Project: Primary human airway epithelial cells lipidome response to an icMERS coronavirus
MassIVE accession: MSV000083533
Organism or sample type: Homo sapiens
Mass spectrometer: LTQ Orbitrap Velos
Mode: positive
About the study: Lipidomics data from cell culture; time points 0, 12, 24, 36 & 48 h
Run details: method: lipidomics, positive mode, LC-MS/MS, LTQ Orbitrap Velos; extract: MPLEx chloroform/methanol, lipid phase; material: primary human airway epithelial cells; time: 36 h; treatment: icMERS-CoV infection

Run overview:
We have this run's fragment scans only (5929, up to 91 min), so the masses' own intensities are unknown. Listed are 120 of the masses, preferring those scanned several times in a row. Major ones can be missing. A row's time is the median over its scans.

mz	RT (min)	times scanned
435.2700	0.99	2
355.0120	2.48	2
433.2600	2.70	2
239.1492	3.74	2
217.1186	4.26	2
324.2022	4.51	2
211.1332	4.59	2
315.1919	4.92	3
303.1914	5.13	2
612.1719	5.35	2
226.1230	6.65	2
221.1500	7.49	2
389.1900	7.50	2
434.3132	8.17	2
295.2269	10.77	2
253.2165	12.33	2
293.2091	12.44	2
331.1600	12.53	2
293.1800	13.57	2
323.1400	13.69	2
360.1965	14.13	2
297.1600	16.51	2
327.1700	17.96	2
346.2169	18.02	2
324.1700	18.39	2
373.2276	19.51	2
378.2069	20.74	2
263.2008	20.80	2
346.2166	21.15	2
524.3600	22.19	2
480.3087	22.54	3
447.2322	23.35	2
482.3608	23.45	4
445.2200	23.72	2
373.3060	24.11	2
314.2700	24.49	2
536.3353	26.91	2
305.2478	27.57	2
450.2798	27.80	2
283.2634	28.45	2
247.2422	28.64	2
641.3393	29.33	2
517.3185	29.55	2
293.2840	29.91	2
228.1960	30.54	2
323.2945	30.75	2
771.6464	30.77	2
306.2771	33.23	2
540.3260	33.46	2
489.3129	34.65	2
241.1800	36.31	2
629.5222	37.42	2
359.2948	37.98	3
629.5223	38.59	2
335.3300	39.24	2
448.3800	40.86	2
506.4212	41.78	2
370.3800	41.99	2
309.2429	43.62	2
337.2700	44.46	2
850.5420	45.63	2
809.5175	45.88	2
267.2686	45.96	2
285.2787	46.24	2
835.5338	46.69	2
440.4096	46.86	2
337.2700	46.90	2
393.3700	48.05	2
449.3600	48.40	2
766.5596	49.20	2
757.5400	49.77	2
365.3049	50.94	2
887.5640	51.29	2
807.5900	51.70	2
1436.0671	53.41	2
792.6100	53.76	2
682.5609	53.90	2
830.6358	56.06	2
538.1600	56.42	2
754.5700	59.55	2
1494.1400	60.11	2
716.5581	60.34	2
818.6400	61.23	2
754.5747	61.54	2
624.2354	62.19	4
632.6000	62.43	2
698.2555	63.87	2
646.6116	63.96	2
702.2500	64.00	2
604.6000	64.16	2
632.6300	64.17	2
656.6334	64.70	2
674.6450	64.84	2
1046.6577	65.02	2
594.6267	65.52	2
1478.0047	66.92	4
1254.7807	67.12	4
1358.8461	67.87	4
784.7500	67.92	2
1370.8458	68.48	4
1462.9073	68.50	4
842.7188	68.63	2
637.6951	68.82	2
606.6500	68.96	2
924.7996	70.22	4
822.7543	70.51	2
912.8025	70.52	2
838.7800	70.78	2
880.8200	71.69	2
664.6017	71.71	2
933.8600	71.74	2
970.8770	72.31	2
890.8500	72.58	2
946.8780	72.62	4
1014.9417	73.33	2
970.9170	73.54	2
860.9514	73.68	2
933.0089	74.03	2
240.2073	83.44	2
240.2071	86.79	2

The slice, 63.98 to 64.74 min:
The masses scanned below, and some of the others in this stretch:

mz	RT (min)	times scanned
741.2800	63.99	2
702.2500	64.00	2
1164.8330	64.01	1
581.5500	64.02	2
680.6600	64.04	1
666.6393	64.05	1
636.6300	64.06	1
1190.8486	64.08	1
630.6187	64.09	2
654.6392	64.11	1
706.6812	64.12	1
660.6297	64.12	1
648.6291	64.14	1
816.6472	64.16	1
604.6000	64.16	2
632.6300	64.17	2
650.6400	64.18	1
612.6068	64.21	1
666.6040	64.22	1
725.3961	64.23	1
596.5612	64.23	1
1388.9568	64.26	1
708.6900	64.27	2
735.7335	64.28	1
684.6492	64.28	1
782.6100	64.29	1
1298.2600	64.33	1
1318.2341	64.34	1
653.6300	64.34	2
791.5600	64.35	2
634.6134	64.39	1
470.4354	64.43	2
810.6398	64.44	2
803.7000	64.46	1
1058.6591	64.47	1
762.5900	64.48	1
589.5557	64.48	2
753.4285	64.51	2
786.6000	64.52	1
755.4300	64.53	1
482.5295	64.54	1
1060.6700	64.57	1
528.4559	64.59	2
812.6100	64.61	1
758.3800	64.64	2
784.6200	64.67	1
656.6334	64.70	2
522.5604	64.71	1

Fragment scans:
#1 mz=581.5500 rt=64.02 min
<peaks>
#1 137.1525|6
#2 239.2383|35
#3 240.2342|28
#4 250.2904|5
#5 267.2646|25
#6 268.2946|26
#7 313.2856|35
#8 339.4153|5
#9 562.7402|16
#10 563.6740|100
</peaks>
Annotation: Best ion formula, uncertain: C37H73O4+.

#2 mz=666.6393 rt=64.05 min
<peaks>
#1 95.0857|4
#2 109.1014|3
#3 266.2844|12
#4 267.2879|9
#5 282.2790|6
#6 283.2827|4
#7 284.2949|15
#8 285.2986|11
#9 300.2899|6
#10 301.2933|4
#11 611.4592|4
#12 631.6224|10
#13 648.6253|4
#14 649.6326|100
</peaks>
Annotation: Ion formula C42H84NO4+; adduct and structure open.

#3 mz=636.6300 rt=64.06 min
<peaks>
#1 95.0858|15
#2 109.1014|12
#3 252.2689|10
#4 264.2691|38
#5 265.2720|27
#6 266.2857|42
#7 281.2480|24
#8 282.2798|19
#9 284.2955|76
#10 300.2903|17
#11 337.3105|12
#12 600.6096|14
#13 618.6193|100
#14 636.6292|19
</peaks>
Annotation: The fragments point to ceramide: Cer 18:1;O2/23:0, C41H81NO3, [M+H]+.
Annotated peaks:
- 636.6292 C41H82NO3+ precursor
- 618.6193 C41H80NO2+ (H2O lost)
- 600.6096 C41H78NO+ (2 H2O lost)
- 337.3105 C22H41O2+
- 300.2903 C18H38NO2+
- 284.2955 C18H38NO+
- 282.2798 C18H36NO+
- 281.2480 C18H33O2+
- 266.2857 C18H36N+
- 264.2691 C18H34N+
- 252.2689 C17H34N+
- 109.1014 C8H13+
- 95.0858 C7H11+

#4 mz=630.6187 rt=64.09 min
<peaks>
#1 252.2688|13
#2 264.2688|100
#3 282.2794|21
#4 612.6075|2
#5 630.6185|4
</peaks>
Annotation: Ion formula C42H80NO2+; adduct and structure open. Class: Sphingolipids.
Annotated peaks:
- 630.6185 C42H80NO2+ precursor
- 282.2794 C18H36NO+
- 264.2688 C18H34N+
- 252.2688 C17H34N+

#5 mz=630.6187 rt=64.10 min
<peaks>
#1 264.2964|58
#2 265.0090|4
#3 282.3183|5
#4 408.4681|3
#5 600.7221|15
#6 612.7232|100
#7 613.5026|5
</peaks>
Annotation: Ion formula C42H80NO2+; adduct and structure open. A better scan would help confirm this. Some main peaks are unassigned, so the spectrum may be mixed.

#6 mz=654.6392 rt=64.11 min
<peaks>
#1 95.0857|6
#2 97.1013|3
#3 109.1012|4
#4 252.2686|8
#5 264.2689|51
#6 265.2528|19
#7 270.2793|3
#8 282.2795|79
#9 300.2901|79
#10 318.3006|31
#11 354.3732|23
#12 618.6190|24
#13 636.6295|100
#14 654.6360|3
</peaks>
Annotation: Probably Cer 41:0;O3, C41H83NO4, as [M+H]+.
Annotated peaks:
- 654.6360 C41H84NO4+ precursor
- 636.6295 C41H82NO3+ (H2O lost)
- 618.6190 C41H80NO2+ (2 H2O lost)
- 354.3732 C23H48NO+
- 318.3006 C18H40NO3+
- 300.2901 C18H38NO2+
- 282.2795 C18H36NO+
- 265.2528 C18H33O+
- 264.2689 C18H34N+
- 252.2686 C17H34N+
- 109.1012 C8H13+
- 95.0857 C7H11+

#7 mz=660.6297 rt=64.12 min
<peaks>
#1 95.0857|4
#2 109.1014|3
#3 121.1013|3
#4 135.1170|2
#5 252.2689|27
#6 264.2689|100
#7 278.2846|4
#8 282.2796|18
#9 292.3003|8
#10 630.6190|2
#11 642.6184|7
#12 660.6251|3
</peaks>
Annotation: Level 3: Cer 18:1;O2/25:2 | C43H81NO3 | [M+H]+. Double-bond positions are not determined.
Annotated peaks:
- 660.6251 C43H82NO3+ precursor
- 642.6184 C43H80NO2+ (H2O lost)
- 292.3003 C20H38N+
- 282.2796 C18H36NO+
- 278.2846 C19H36N+
- 264.2689 C18H34N+
- 252.2689 C17H34N+

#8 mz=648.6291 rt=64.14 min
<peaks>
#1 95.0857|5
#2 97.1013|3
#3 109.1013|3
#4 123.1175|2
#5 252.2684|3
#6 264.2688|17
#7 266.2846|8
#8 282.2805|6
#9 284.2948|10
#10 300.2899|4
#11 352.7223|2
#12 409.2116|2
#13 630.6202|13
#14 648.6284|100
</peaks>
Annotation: Lipid: Cer 18:1;O2/24:1 (C42H81NO3, [M+H]+). Double-bond positions are not determined.
Annotated peaks:
- 648.6284 C42H82NO3+ precursor
- 630.6202 C42H80NO2+ (H2O lost)
- 300.2899 C18H38NO2+
- 284.2948 C18H38NO+
- 282.2805 C18H36NO+
- 266.2846 C18H36N+
- 264.2688 C18H34N+
- 252.2684 C17H34N+
- 123.1175 C9H15+
- 109.1013 C8H13+
- 97.1013 C7H13+
- 95.0857 C7H11+

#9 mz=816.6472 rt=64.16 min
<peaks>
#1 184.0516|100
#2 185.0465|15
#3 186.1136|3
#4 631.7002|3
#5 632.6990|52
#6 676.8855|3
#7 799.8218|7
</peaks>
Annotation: Best ion formula, uncertain: C46H91NO8P+. A better scan would help confirm this.
Annotated peaks:
- 185.0465 C11H7NO2+•

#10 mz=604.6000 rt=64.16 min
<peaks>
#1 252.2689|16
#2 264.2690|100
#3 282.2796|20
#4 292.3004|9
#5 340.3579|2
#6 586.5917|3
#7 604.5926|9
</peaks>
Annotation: Level 3: Cer 18:1;O2/22:0 | C40H79NO3 | [M+H-H2O]+. Double-bond positions are not determined.
Annotated peaks:
- 292.3004 C20H38N+
- 282.2796 C18H36NO+
- 264.2690 C18H34N+
- 252.2689 C17H34N+

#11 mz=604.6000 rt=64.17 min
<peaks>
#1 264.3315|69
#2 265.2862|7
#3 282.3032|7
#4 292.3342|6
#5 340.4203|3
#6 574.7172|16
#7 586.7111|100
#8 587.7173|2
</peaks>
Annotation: Ion formula C40H78NO2+; adduct and structure open. A better scan would help confirm this. Some main peaks are unassigned, so the spectrum may be mixed.

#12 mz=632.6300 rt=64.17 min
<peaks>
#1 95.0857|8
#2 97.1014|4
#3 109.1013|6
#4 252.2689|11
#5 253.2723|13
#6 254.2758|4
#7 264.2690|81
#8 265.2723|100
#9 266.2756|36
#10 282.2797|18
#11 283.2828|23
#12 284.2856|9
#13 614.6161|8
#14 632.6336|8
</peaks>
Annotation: The fragments point to ceramide: Cer 18:1;O2/24:0, C42H83NO3, [M+H-H2O]+. Double-bond positions are not determined.
Annotated peaks:
- 632.6336 C42H82NO2+ precursor
- 282.2797 C18H36NO+
- 264.2690 C18H34N+
- 252.2689 C17H34N+
- 109.1013 C8H13+
- 97.1014 C7H13+
- 95.0857 C7H11+

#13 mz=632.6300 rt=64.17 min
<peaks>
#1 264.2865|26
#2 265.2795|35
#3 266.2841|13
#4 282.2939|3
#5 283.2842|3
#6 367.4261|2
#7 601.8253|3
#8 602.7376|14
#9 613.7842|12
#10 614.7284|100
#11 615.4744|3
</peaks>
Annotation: Ion formula C42H82NO2+; adduct and structure open. A better scan would help confirm this. Some main peaks are unassigned, so the spectrum may be mixed.

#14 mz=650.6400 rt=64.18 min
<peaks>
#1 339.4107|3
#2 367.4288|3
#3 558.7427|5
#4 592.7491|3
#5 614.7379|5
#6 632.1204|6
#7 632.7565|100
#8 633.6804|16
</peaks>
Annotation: Reads as inorganic or metal-containing ion.

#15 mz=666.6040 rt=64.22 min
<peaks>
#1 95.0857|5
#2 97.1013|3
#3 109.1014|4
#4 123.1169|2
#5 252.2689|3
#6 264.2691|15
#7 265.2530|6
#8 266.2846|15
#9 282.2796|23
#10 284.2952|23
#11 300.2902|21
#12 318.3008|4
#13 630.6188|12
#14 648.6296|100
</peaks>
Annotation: Best ion formula, uncertain: C41H80NO5+.

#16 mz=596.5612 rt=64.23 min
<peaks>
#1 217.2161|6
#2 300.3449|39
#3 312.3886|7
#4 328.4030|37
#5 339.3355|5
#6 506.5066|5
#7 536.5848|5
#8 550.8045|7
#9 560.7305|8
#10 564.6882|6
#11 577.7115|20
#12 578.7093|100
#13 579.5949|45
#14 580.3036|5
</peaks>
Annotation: Best ion formula, uncertain: C37H74NO4+.

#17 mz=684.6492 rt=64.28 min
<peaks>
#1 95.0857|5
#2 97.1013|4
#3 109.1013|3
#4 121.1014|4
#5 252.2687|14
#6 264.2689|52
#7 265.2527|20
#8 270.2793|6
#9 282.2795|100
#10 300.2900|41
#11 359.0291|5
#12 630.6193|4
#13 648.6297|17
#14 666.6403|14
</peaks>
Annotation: C42H86NO5+; most likely C42H85NO5 as [M+H]+. No structure assigned.
Annotated peaks:
- 666.6403 C42H84NO4+ (H2O lost)
- 648.6297 C42H82NO3+ (2 H2O lost)
- 300.2900 C18H38NO2+
- 282.2795 C18H36NO+
- 270.2793 C17H36NO+
- 265.2527 C18H33O+
- 264.2689 C18H34N+
- 252.2687 C17H34N+
- 97.1013 C7H13+
- 95.0857 C7H11+

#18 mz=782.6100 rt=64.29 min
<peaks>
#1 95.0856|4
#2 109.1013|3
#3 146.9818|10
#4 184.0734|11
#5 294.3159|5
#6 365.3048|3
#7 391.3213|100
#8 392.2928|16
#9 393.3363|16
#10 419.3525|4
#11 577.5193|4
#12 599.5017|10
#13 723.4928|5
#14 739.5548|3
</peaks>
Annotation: Ion formula C45H85NO7P+; adduct and structure open. Class: Glycerophospholipids.
Annotated peaks:
- 599.5017 C39H67O4+
- 577.5193 C37H69O4+
- 419.3525 C27H47O3+
- 393.3363 C25H45O3+
- 391.3213 C25H43O3+
- 294.3159 C20H40N+
- 184.0734 C5H15NO4P+
- 95.0856 C7H11+

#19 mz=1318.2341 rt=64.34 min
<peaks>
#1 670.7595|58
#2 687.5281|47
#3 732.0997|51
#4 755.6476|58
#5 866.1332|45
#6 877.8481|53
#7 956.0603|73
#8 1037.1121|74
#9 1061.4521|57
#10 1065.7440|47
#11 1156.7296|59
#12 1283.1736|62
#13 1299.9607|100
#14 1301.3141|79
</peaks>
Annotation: Best ion formula, uncertain: C84H162N2NaO6+. This ion alone may not settle the call. Some main peaks are unassigned, so the spectrum may be mixed.

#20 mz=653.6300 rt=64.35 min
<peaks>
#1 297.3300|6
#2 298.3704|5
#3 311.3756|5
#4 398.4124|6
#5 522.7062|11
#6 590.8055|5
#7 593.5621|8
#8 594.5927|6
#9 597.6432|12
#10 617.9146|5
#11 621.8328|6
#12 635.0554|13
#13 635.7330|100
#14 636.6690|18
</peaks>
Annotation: Reads as inorganic or metal-containing ion.

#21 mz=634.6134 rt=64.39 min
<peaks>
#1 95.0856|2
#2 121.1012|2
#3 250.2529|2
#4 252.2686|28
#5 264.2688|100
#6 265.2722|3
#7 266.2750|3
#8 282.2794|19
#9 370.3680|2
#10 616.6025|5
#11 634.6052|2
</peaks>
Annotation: Fragments are those of a ceramide. Mass fits Cer 18:1;O2/23:1, C41H79NO3, as [M+H]+. Double-bond positions are not determined.
Annotated peaks:
- 616.6025 C41H78NO2+ (H2O lost)
- 282.2794 C18H36NO+
- 264.2688 C18H34N+
- 252.2686 C17H34N+

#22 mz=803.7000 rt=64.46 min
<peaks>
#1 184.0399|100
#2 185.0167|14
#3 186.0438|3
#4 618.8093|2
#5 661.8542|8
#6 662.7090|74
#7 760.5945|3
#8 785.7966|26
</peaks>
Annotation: Best ion formula, uncertain: C46H96N2O6P+. A better scan would help confirm this.

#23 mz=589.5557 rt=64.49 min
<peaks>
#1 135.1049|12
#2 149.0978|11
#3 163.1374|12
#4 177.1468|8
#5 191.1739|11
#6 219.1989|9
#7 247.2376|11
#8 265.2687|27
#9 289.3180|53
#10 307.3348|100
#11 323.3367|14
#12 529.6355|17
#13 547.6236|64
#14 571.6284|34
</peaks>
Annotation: Best ion formula, uncertain: C39H73O3+.

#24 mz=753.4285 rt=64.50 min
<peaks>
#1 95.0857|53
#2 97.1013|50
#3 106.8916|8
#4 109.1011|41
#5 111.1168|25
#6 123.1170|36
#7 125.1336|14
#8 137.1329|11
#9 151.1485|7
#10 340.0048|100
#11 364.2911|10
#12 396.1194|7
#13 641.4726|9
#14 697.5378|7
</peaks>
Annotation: Low-mass fragments fit 151.1485 C11H19+, 137.1329 C10H17+, 123.1170 C9H15+, 111.1168 C8H15+, 109.1011 C8H13+, 97.1013 C7H13+, 95.0857 C7H11+.

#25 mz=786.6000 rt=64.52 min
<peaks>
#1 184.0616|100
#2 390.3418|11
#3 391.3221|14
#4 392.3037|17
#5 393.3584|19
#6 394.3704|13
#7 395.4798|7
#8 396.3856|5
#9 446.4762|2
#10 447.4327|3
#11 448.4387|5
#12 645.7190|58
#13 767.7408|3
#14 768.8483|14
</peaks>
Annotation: Best ion formula, uncertain: C44H85NO8P+. Class: Glycerophospholipids.
Annotated peaks:
- 396.3856 C25H50NO2+
- 394.3704 C25H48NO2+
- 391.3221 C25H43O3+
- 184.0616 C8H10NO4+

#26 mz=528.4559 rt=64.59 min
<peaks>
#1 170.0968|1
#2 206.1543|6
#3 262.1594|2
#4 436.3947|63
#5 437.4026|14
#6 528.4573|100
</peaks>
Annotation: Formula candidates: C38H58N+, score 0.65.

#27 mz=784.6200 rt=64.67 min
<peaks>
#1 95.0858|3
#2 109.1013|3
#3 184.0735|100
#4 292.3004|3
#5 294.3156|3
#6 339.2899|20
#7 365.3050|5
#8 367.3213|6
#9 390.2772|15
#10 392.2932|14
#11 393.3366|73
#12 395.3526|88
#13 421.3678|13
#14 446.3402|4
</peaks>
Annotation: Ion formula C45H87NO7P+; adduct and structure open. Class: Glycerophospholipids.
Annotated peaks:
- 446.3402 C24H49NO4P+
- 421.3678 C27H49O3+
- 395.3526 C25H47O3+
- 393.3366 C25H45O3+
- 367.3213 C23H43O3+
- 365.3050 C23H41O3+
- 339.2899 C21H39O3+
- 184.0735 C5H15NO4P+

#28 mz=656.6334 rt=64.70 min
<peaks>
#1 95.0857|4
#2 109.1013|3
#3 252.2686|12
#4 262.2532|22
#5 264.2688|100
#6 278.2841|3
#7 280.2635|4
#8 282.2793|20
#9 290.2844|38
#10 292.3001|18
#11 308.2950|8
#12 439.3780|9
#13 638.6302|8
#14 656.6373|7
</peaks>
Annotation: [M+H-H2O]+ of Cer 44:3;O2, C44H83NO3 (rule-based lipid annotation).
Annotated peaks:
- 656.6373 C44H82NO2+ precursor
- 308.2950 C20H38NO+
- 292.3001 C20H38N+
- 290.2844 C20H36N+
- 282.2793 C18H36NO+
- 280.2635 C18H34NO+
- 264.2688 C18H34N+
- 262.2532 C18H32N+
- 252.2686 C17H34N+
- 95.0857 C7H11+

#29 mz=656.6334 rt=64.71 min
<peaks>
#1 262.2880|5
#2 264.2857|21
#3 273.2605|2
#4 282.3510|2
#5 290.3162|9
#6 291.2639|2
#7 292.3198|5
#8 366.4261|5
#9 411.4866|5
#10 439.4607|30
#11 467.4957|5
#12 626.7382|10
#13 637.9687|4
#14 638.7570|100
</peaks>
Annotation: Best ion formula, uncertain: C44H82NO2+. A better scan would help confirm this. Some main peaks are unassigned, so the spectrum may be mixed.

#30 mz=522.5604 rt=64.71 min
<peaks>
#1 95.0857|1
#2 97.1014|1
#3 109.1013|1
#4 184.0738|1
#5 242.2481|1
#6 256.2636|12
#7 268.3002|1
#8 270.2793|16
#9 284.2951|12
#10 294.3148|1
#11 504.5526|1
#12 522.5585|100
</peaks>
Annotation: Tentatively N-heptadecyloctadecanamide, CCCCCCCCCCCCCCCCCNC(=O)CCCCCCCCCCCCCCCCC or a related isomer (C35H71NO, [M+H]+).
Annotated peaks:
- 522.5585 C35H72NO+ precursor
- 504.5526 C35H70N+ (H2O lost)
- 284.2951 C18H38NO+
- 270.2793 C17H36NO+
- 256.2636 C16H34NO+
- 242.2481 C15H32NO+
- 97.1014 C7H13+
- 95.0857 C7H11+
Structure candidates for C35H71NO [M+H]+, most likely first:
- N-heptadecyloctadecanamide, CCCCCCCCCCCCCCCCCNC(=O)CCCCCCCCCCCCCCCCC (0.23)
- CCCCCCCCCCCCCCCCCCCNC(=O)CCCCCCCCCCCCCCC (in silico) (0.13)
- N-octadecylheptadecanamide, CCCCCCCCCCCCCCCCCCNC(=O)CCCCCCCCCCCCCCCC (0.03)
- none of these (0.61)

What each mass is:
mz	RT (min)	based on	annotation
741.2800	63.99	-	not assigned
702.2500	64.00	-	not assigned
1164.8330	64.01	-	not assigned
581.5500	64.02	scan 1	tentatively C37H73O4+
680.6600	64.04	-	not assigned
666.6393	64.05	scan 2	probably C42H84NO4+
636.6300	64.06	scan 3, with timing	Cer 18:1;O2/23:0, C41H81NO3 [M+H]+, though it may just be [M+H-H2O]+ of the molecule that gives 654.6392 (likely Cer 41:0;O3)
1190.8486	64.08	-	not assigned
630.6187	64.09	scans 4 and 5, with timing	probably [M+H-H2O]+ of the molecule that gives 648.6291 (Cer 18:1;O2/24:1)
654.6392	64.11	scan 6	likely Cer 41:0;O3, C41H83NO4 [M+H]+
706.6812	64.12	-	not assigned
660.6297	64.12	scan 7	Cer 18:1;O2/25:2, C43H81NO3 [M+H]+
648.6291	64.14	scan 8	Cer 18:1;O2/24:1, C42H81NO3 [M+H]+
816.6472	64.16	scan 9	tentatively C46H91NO8P+
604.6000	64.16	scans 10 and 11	Cer 18:1;O2/22:0, C40H79NO3 [M+H-H2O]+
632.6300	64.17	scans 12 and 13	Cer 18:1;O2/24:0, C42H83NO3 [M+H-H2O]+
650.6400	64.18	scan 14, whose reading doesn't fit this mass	not assigned
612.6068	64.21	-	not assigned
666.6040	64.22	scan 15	tentatively C41H80NO5+
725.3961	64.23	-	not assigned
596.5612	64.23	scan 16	tentatively C37H74NO4+
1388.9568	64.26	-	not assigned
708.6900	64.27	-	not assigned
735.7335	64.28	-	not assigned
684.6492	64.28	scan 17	probably C42H85NO5 [M+H]+
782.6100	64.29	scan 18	C45H85NO7P+
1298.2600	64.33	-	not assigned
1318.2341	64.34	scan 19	tentatively C84H162N2NaO6+ (the spectrum may be mixed)
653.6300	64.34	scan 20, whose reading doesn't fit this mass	not assigned
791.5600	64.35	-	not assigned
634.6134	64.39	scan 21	Cer 18:1;O2/23:1, C41H79NO3 [M+H]+
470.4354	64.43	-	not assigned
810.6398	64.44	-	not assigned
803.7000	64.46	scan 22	tentatively C46H96N2O6P+
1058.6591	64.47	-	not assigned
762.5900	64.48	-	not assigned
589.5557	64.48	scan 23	tentatively C39H73O3+
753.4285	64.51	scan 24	not assigned
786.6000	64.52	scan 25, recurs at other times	tentatively C44H85NO8P+ (perhaps background, or a peak's tail)
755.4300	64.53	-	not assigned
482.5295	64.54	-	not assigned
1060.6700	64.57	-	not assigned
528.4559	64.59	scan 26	not assigned
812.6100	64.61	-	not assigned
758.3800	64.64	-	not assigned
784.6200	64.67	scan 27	C45H87NO7P+
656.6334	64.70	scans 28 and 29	Cer 44:3;O2, C44H83NO3 [M+H-H2O]+
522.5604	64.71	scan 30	tentatively N-heptadecyloctadecanamide or an isomer, C35H71NO [M+H]+, usually a lab contaminant

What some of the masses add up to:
- At 64.14 min, 2 masses probably come from one molecule, Cer 18:1;O2/24:1 (C42H81NO3): 648.6291 [M+H]+ and 630.6187 [M+H-H2O]+.